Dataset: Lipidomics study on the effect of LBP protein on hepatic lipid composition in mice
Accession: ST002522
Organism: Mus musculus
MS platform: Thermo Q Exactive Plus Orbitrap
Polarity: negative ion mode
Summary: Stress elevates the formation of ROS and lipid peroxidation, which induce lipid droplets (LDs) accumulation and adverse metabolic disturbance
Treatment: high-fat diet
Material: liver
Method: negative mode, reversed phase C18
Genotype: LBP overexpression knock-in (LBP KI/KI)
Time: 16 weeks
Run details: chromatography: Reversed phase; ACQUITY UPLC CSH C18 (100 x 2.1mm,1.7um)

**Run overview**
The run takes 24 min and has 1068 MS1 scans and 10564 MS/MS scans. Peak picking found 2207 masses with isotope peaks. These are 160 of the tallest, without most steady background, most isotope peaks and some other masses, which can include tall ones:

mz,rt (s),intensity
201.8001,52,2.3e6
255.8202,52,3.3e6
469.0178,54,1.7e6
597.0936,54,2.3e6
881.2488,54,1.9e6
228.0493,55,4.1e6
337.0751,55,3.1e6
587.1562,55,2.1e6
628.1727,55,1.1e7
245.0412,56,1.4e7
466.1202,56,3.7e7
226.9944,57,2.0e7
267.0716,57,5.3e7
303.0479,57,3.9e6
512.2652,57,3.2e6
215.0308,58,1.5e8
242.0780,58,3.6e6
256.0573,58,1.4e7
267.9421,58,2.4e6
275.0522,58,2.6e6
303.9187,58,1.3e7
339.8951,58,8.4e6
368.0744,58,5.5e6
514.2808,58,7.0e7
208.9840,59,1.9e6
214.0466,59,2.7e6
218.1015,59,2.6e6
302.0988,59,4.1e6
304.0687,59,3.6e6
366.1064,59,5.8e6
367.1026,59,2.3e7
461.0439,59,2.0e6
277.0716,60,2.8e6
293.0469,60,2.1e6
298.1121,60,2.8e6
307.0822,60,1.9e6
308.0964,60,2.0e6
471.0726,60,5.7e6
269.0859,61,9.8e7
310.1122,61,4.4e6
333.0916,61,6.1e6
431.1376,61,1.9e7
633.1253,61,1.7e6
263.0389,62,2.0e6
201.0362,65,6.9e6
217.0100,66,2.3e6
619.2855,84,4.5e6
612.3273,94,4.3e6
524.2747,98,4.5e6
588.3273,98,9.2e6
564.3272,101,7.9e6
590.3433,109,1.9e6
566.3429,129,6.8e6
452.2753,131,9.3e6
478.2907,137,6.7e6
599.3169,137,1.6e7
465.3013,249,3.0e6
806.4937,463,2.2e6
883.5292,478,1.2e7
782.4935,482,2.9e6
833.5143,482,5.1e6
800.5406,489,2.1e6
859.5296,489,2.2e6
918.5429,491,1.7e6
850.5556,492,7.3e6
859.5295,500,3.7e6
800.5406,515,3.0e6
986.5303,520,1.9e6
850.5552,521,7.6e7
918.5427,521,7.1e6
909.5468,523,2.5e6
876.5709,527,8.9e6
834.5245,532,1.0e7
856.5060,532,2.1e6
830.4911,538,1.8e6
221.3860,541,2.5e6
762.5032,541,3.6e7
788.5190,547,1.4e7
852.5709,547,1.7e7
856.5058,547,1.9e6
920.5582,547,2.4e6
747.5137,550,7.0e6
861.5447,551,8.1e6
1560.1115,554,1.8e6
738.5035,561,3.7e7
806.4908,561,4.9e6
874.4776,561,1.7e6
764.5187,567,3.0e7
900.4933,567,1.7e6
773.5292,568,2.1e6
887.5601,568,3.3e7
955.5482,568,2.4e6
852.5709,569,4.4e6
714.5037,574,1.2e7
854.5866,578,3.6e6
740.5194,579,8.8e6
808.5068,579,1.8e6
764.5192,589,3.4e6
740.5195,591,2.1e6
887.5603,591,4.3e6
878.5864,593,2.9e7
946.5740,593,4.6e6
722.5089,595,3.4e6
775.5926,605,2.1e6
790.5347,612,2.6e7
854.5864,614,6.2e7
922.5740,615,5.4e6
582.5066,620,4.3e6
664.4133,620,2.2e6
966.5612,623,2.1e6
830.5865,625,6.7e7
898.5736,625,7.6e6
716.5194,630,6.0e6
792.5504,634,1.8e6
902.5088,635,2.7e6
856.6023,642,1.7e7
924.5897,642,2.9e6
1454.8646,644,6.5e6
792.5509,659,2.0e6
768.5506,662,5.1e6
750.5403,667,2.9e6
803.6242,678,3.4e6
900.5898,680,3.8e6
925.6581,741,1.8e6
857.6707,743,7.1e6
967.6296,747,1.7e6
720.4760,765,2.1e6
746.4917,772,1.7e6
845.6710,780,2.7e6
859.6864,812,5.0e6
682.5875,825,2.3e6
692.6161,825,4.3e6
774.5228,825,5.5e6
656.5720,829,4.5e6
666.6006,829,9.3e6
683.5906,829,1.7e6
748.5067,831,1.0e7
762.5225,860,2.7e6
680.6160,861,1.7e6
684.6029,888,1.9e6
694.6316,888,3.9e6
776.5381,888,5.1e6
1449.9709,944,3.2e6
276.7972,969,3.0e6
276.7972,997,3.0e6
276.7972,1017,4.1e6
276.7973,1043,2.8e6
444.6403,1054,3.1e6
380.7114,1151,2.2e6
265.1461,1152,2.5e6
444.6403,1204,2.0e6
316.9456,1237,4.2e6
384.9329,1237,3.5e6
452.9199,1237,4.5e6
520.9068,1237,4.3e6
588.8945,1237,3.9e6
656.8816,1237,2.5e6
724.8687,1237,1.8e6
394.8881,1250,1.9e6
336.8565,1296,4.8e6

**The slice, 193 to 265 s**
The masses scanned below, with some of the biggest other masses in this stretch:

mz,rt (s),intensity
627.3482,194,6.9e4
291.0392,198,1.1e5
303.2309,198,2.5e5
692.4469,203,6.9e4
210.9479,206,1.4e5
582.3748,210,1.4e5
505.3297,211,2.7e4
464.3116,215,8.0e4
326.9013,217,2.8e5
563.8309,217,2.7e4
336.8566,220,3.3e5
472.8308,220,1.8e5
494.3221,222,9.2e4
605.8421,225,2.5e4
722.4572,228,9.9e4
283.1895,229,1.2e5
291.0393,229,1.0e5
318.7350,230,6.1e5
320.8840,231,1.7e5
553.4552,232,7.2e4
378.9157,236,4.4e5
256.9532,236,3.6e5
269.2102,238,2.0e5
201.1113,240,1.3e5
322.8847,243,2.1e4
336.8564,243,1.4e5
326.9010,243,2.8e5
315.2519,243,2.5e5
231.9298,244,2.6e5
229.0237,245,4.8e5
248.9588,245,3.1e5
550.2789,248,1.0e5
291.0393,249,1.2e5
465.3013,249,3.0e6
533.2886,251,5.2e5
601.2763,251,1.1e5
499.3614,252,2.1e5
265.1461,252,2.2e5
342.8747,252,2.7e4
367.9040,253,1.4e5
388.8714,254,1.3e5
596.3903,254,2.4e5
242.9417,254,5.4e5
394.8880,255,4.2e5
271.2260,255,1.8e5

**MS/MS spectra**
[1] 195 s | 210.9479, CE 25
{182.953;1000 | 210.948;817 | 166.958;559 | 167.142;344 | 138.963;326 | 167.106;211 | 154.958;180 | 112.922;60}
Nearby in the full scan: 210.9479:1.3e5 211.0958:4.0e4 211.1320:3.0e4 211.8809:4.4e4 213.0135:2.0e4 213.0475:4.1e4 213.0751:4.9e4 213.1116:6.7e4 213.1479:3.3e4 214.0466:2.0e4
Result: Reads as inorganic or metal-containing ion. Confidence 0.80.

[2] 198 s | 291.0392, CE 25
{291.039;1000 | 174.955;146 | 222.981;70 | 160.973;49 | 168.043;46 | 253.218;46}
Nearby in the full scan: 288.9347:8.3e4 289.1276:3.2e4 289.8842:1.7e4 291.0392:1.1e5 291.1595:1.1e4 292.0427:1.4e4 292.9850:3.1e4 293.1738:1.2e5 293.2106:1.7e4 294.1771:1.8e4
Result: Reads as inorganic or metal-containing ion. Confidence 0.65.

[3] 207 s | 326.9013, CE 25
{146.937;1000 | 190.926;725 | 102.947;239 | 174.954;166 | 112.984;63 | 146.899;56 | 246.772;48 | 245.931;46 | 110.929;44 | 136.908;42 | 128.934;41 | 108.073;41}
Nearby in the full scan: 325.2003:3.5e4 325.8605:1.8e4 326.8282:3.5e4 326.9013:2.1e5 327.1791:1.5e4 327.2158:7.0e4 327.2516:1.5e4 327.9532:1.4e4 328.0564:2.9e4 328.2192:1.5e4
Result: Reads as inorganic or metal-containing ion. Confidence 0.80.

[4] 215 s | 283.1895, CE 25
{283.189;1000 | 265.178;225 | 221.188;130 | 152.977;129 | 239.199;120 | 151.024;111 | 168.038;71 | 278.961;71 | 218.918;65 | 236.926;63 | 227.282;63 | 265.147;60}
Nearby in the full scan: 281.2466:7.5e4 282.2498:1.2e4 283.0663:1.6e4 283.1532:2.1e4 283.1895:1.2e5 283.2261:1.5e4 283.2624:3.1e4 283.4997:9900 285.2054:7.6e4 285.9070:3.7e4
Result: Tentative composition C16H27O4-. A better scan would help confirm this.

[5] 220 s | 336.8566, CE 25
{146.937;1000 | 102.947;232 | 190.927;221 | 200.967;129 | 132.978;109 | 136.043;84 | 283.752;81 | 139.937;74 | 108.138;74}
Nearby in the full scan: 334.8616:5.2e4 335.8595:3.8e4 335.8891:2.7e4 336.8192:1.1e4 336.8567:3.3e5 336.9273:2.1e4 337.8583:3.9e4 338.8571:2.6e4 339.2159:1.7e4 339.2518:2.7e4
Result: Reads as inorganic or metal-containing ion. Confidence 0.80.

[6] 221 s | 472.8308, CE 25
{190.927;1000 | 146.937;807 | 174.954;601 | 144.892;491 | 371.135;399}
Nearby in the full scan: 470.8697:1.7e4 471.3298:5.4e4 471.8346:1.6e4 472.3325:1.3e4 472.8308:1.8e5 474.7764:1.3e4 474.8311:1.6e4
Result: Reads as inorganic or metal-containing ion. Confidence 0.80.

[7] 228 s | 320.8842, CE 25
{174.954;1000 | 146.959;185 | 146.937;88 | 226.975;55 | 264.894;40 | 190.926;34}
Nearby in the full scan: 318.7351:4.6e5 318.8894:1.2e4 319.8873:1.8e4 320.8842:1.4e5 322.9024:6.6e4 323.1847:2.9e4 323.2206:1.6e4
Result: Reads as inorganic or metal-containing ion. Confidence 0.80.

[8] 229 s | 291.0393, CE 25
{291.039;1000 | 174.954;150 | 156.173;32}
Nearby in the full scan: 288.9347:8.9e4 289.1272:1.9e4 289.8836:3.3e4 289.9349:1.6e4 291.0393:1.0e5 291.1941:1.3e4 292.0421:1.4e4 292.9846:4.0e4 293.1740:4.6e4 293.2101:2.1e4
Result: Reads as inorganic or metal-containing ion. A better scan would help confirm this. Confidence 0.78.

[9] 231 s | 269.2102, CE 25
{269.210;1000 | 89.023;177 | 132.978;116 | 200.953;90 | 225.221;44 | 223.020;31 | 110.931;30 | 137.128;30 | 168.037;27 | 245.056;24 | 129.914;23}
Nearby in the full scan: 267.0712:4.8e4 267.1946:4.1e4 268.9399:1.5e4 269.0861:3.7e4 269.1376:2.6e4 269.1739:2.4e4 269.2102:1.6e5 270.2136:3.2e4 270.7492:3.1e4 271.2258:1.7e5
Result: Tentative composition C16H29O3-. A better scan would help confirm this.

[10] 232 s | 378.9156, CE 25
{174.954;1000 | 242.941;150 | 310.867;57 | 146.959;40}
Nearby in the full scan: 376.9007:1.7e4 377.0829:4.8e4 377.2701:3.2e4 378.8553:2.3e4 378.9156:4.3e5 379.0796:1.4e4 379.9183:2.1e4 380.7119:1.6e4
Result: Reads as inorganic or metal-containing ion. Confidence 0.80.

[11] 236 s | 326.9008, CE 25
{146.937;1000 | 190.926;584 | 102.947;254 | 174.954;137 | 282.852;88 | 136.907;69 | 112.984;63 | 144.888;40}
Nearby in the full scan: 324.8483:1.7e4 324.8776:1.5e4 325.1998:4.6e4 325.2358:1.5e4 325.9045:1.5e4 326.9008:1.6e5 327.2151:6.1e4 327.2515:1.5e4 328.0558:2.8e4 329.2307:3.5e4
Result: Reads as inorganic or metal-containing ion. Confidence 0.80.

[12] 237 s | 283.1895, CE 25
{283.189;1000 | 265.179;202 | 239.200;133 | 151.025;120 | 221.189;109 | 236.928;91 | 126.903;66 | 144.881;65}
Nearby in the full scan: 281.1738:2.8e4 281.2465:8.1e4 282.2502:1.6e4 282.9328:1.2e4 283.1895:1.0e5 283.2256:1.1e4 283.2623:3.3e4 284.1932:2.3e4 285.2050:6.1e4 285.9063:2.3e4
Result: Tentative composition C16H27O4-. Confidence 0.87.
Fragment ions: 221.189 C15H25O- (loss of CH2O3); 239.200 C15H27O2- (loss of CO2); 265.179 C16H25O3- (loss of H2O); 283.189 C16H27O4- precursor

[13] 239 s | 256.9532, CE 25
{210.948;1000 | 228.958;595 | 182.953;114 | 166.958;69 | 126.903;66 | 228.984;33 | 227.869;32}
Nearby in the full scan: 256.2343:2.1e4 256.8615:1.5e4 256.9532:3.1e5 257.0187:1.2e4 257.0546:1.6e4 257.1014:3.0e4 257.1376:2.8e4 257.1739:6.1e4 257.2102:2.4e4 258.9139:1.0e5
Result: Reads as inorganic or metal-containing ion. Confidence 0.80.

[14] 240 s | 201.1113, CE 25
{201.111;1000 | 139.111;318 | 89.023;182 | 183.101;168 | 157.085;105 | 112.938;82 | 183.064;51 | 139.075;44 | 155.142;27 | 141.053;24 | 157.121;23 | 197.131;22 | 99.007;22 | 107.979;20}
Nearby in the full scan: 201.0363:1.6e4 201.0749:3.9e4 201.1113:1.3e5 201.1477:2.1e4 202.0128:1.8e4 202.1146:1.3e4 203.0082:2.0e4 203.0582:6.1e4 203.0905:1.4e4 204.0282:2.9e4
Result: Tentative composition C10H17O4-. Confidence 0.69.
Fragment ions: 139.075 C8H11O2- (loss of C2H6O2); 139.111 C9H15O- (loss of CH2O3); 157.085 C8H13O3- (loss of C2H4O); 157.121 C9H17O2- (loss of CO2); 183.101 C10H15O3- (loss of H2O); 201.111 C10H17O4- precursor

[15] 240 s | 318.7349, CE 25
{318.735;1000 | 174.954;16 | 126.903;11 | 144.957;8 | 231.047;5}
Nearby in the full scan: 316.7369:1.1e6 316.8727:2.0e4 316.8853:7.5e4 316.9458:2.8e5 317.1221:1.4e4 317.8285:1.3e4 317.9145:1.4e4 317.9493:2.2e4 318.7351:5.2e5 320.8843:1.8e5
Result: Reads as inorganic or metal-containing ion. Confidence 0.80.

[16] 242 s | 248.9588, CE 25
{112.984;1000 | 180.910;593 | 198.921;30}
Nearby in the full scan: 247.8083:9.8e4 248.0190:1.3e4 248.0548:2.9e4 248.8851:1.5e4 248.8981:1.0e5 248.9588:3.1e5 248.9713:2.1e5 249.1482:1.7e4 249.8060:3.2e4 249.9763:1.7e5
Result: Reads as inorganic or metal-containing ion. A better scan would help confirm this. Confidence 0.78. The spectrum may be mixed.

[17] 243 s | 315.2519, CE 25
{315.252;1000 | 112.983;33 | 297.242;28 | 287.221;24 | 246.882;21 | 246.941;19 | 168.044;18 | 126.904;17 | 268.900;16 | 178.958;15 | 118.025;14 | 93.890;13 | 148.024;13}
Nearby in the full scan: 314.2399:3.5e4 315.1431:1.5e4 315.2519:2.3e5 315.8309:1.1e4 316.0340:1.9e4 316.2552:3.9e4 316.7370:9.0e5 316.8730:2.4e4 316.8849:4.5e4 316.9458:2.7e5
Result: Tentative composition C18H35O4-. A better scan would help confirm this.

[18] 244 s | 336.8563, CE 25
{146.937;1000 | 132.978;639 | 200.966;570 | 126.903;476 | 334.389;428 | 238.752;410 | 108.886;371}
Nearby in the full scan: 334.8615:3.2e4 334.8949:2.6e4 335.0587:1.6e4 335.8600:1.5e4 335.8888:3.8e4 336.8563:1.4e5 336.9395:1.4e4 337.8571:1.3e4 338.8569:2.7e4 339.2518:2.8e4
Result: Reads as inorganic or metal-containing ion. Confidence 0.80.

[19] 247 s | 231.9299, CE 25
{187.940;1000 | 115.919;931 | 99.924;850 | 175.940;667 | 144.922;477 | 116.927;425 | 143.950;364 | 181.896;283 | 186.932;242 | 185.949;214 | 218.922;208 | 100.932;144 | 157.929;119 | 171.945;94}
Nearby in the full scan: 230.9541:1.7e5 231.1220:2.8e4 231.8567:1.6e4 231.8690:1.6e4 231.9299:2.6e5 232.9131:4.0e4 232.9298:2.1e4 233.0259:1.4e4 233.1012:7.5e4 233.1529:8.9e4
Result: Reads as inorganic or metal-containing ion. Confidence 0.80.

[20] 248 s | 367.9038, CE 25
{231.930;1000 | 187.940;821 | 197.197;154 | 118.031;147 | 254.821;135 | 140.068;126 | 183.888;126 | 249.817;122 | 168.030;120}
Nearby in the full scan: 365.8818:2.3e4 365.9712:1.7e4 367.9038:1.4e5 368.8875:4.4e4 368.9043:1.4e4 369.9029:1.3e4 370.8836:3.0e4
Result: Reads as inorganic or metal-containing ion. Confidence 0.65.

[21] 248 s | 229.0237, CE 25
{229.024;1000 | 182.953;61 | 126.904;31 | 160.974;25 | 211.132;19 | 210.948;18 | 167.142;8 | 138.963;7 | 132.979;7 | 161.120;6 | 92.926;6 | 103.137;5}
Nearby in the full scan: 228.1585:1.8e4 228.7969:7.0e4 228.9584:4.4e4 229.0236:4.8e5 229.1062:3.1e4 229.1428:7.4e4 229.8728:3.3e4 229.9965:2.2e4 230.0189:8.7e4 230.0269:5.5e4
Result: Reads as inorganic or metal-containing ion. Confidence 0.80.

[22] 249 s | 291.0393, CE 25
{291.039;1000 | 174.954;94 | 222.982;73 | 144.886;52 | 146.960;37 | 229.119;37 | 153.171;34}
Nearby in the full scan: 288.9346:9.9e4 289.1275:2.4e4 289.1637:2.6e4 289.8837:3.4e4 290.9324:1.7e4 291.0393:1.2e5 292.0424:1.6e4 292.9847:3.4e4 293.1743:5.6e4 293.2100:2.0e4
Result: Reads as inorganic or metal-containing ion. Confidence 0.65.

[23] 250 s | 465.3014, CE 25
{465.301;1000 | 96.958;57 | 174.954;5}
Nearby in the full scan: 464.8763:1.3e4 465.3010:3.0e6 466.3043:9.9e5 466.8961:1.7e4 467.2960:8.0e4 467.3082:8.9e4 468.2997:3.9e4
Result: Tentative composition C27H45O4S-. A better scan would help confirm this.

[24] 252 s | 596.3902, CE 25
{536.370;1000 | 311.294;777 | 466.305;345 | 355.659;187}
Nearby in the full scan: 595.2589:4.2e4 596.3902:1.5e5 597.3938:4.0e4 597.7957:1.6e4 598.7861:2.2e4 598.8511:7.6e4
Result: The ion is C29H59NO9P-.

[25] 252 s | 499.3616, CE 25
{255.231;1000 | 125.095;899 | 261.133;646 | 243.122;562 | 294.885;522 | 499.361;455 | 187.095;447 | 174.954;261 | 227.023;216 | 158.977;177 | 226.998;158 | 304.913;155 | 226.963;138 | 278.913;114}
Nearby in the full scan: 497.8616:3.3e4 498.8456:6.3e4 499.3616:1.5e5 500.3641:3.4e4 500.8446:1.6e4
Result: Candidate ion formulas, none certain: C22H52N4O6P- 0.23.

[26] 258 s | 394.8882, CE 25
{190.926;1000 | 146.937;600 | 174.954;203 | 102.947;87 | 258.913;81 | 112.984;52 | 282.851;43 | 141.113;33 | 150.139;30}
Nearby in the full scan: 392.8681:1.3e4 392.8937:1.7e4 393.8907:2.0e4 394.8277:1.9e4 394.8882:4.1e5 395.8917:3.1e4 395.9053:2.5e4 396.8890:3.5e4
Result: Reads as inorganic or metal-containing ion. Confidence 0.80.

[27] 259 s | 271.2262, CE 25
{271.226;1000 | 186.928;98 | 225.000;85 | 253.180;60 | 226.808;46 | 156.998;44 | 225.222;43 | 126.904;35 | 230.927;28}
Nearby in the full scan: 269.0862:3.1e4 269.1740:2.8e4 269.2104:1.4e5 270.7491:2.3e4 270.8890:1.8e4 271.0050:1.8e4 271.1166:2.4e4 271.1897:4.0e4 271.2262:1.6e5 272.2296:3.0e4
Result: Tentative composition C16H31O3-.

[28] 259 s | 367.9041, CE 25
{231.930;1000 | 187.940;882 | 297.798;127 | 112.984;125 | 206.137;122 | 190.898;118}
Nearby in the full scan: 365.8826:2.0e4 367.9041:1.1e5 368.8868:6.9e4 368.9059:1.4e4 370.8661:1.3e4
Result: Reads as inorganic or metal-containing ion. Confidence 0.80.

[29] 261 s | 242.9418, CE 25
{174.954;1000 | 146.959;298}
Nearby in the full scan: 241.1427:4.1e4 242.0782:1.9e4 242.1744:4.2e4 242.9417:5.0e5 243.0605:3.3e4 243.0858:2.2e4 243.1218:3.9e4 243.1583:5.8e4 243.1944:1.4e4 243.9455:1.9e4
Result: Reads as inorganic or metal-containing ion. A better scan would help confirm this. Confidence 0.78.

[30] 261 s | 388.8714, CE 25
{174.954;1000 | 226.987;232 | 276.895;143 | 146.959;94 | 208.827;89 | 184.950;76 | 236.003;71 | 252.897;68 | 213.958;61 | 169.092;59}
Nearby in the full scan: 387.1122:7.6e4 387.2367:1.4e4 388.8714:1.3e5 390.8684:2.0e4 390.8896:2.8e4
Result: Reads as inorganic or metal-containing ion. Confidence 0.80.

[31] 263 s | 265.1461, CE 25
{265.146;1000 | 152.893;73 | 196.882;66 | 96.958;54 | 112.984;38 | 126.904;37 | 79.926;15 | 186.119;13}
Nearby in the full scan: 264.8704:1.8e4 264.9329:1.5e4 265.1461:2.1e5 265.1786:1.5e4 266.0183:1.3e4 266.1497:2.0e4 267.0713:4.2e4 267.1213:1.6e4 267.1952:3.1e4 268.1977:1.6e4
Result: Reads as inorganic or metal-containing ion. Confidence 0.80.

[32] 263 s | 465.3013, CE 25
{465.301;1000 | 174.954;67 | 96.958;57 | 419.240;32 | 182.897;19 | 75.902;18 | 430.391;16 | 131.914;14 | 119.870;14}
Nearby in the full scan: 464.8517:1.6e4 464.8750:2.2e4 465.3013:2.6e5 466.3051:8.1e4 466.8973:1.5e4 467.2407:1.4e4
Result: Tentative composition C27H45O4S-.

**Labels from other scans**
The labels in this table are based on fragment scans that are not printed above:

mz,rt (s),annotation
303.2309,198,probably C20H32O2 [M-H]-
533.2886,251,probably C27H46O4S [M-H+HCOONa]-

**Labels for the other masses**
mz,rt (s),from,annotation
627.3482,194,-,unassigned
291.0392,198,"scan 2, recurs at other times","probably an inorganic or metal-containing ion (perhaps background, or a peak's tail)"
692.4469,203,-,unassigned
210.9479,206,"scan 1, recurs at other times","probably an inorganic or metal-containing ion (perhaps background, or a peak's tail)"
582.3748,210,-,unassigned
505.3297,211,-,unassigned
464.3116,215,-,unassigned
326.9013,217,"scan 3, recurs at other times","probably an inorganic or metal-containing ion (perhaps background, or a peak's tail)"
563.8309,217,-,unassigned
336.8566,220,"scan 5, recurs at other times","probably an inorganic or metal-containing ion (perhaps background, or a peak's tail)"
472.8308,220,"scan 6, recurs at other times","probably an inorganic or metal-containing ion (perhaps background, or a peak's tail)"
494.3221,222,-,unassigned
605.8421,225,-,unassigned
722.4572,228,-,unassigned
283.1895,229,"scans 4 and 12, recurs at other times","tentatively C16H27O4- (perhaps background, or a peak's tail)"
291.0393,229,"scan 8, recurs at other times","probably an inorganic or metal-containing ion (perhaps background, or a peak's tail)"
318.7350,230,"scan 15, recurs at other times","probably an inorganic or metal-containing ion (perhaps background, or a peak's tail)"
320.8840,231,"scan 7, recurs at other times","probably an inorganic or metal-containing ion (perhaps background, or a peak's tail)"
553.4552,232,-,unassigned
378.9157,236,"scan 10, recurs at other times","probably an inorganic or metal-containing ion (perhaps background, or a peak's tail)"
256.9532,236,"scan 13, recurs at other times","probably an inorganic or metal-containing ion (perhaps background, or a peak's tail)"
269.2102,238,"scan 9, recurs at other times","tentatively C16H29O3- (perhaps background, or a peak's tail)"
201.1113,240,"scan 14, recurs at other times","tentatively C10H17O4- (perhaps background, or a peak's tail)"
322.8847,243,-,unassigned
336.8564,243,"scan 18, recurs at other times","probably an inorganic or metal-containing ion (perhaps background, or a peak's tail)"
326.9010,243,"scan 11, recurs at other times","probably an inorganic or metal-containing ion (perhaps background, or a peak's tail)"
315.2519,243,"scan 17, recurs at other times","tentatively C18H35O4- (perhaps background, or a peak's tail)"
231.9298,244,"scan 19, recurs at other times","probably an inorganic or metal-containing ion (perhaps background, or a peak's tail)"
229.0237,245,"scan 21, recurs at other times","probably an inorganic or metal-containing ion (perhaps background, or a peak's tail)"
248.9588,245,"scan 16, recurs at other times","probably an inorganic or metal-containing ion (perhaps background, or a peak's tail)"
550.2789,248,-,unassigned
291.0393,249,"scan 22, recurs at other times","probably an inorganic or metal-containing ion (perhaps background, or a peak's tail)"
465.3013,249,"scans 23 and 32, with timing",probably [M-H]- of the molecule that gives 533.2886 (C27H46O4S)
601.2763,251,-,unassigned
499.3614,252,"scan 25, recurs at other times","unassigned (perhaps background, or a peak's tail)"
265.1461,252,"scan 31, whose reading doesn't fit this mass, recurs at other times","unassigned (perhaps background, or a peak's tail)"
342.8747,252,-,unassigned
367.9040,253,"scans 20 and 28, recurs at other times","probably an inorganic or metal-containing ion (perhaps background, or a peak's tail)"
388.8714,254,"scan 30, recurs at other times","probably an inorganic or metal-containing ion (perhaps background, or a peak's tail)"
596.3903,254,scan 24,probably C29H59NO9P-
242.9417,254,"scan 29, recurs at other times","probably an inorganic or metal-containing ion (perhaps background, or a peak's tail)"
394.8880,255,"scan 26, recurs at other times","probably an inorganic or metal-containing ion (perhaps background, or a peak's tail)"
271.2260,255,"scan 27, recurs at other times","tentatively C16H31O3- (perhaps background, or a peak's tail)"

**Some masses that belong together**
- At 251 s, 2 masses probably come from one molecule, C27H46O4S: 533.2886 [M-H+HCOONa]- and 465.3013 [M-H]-.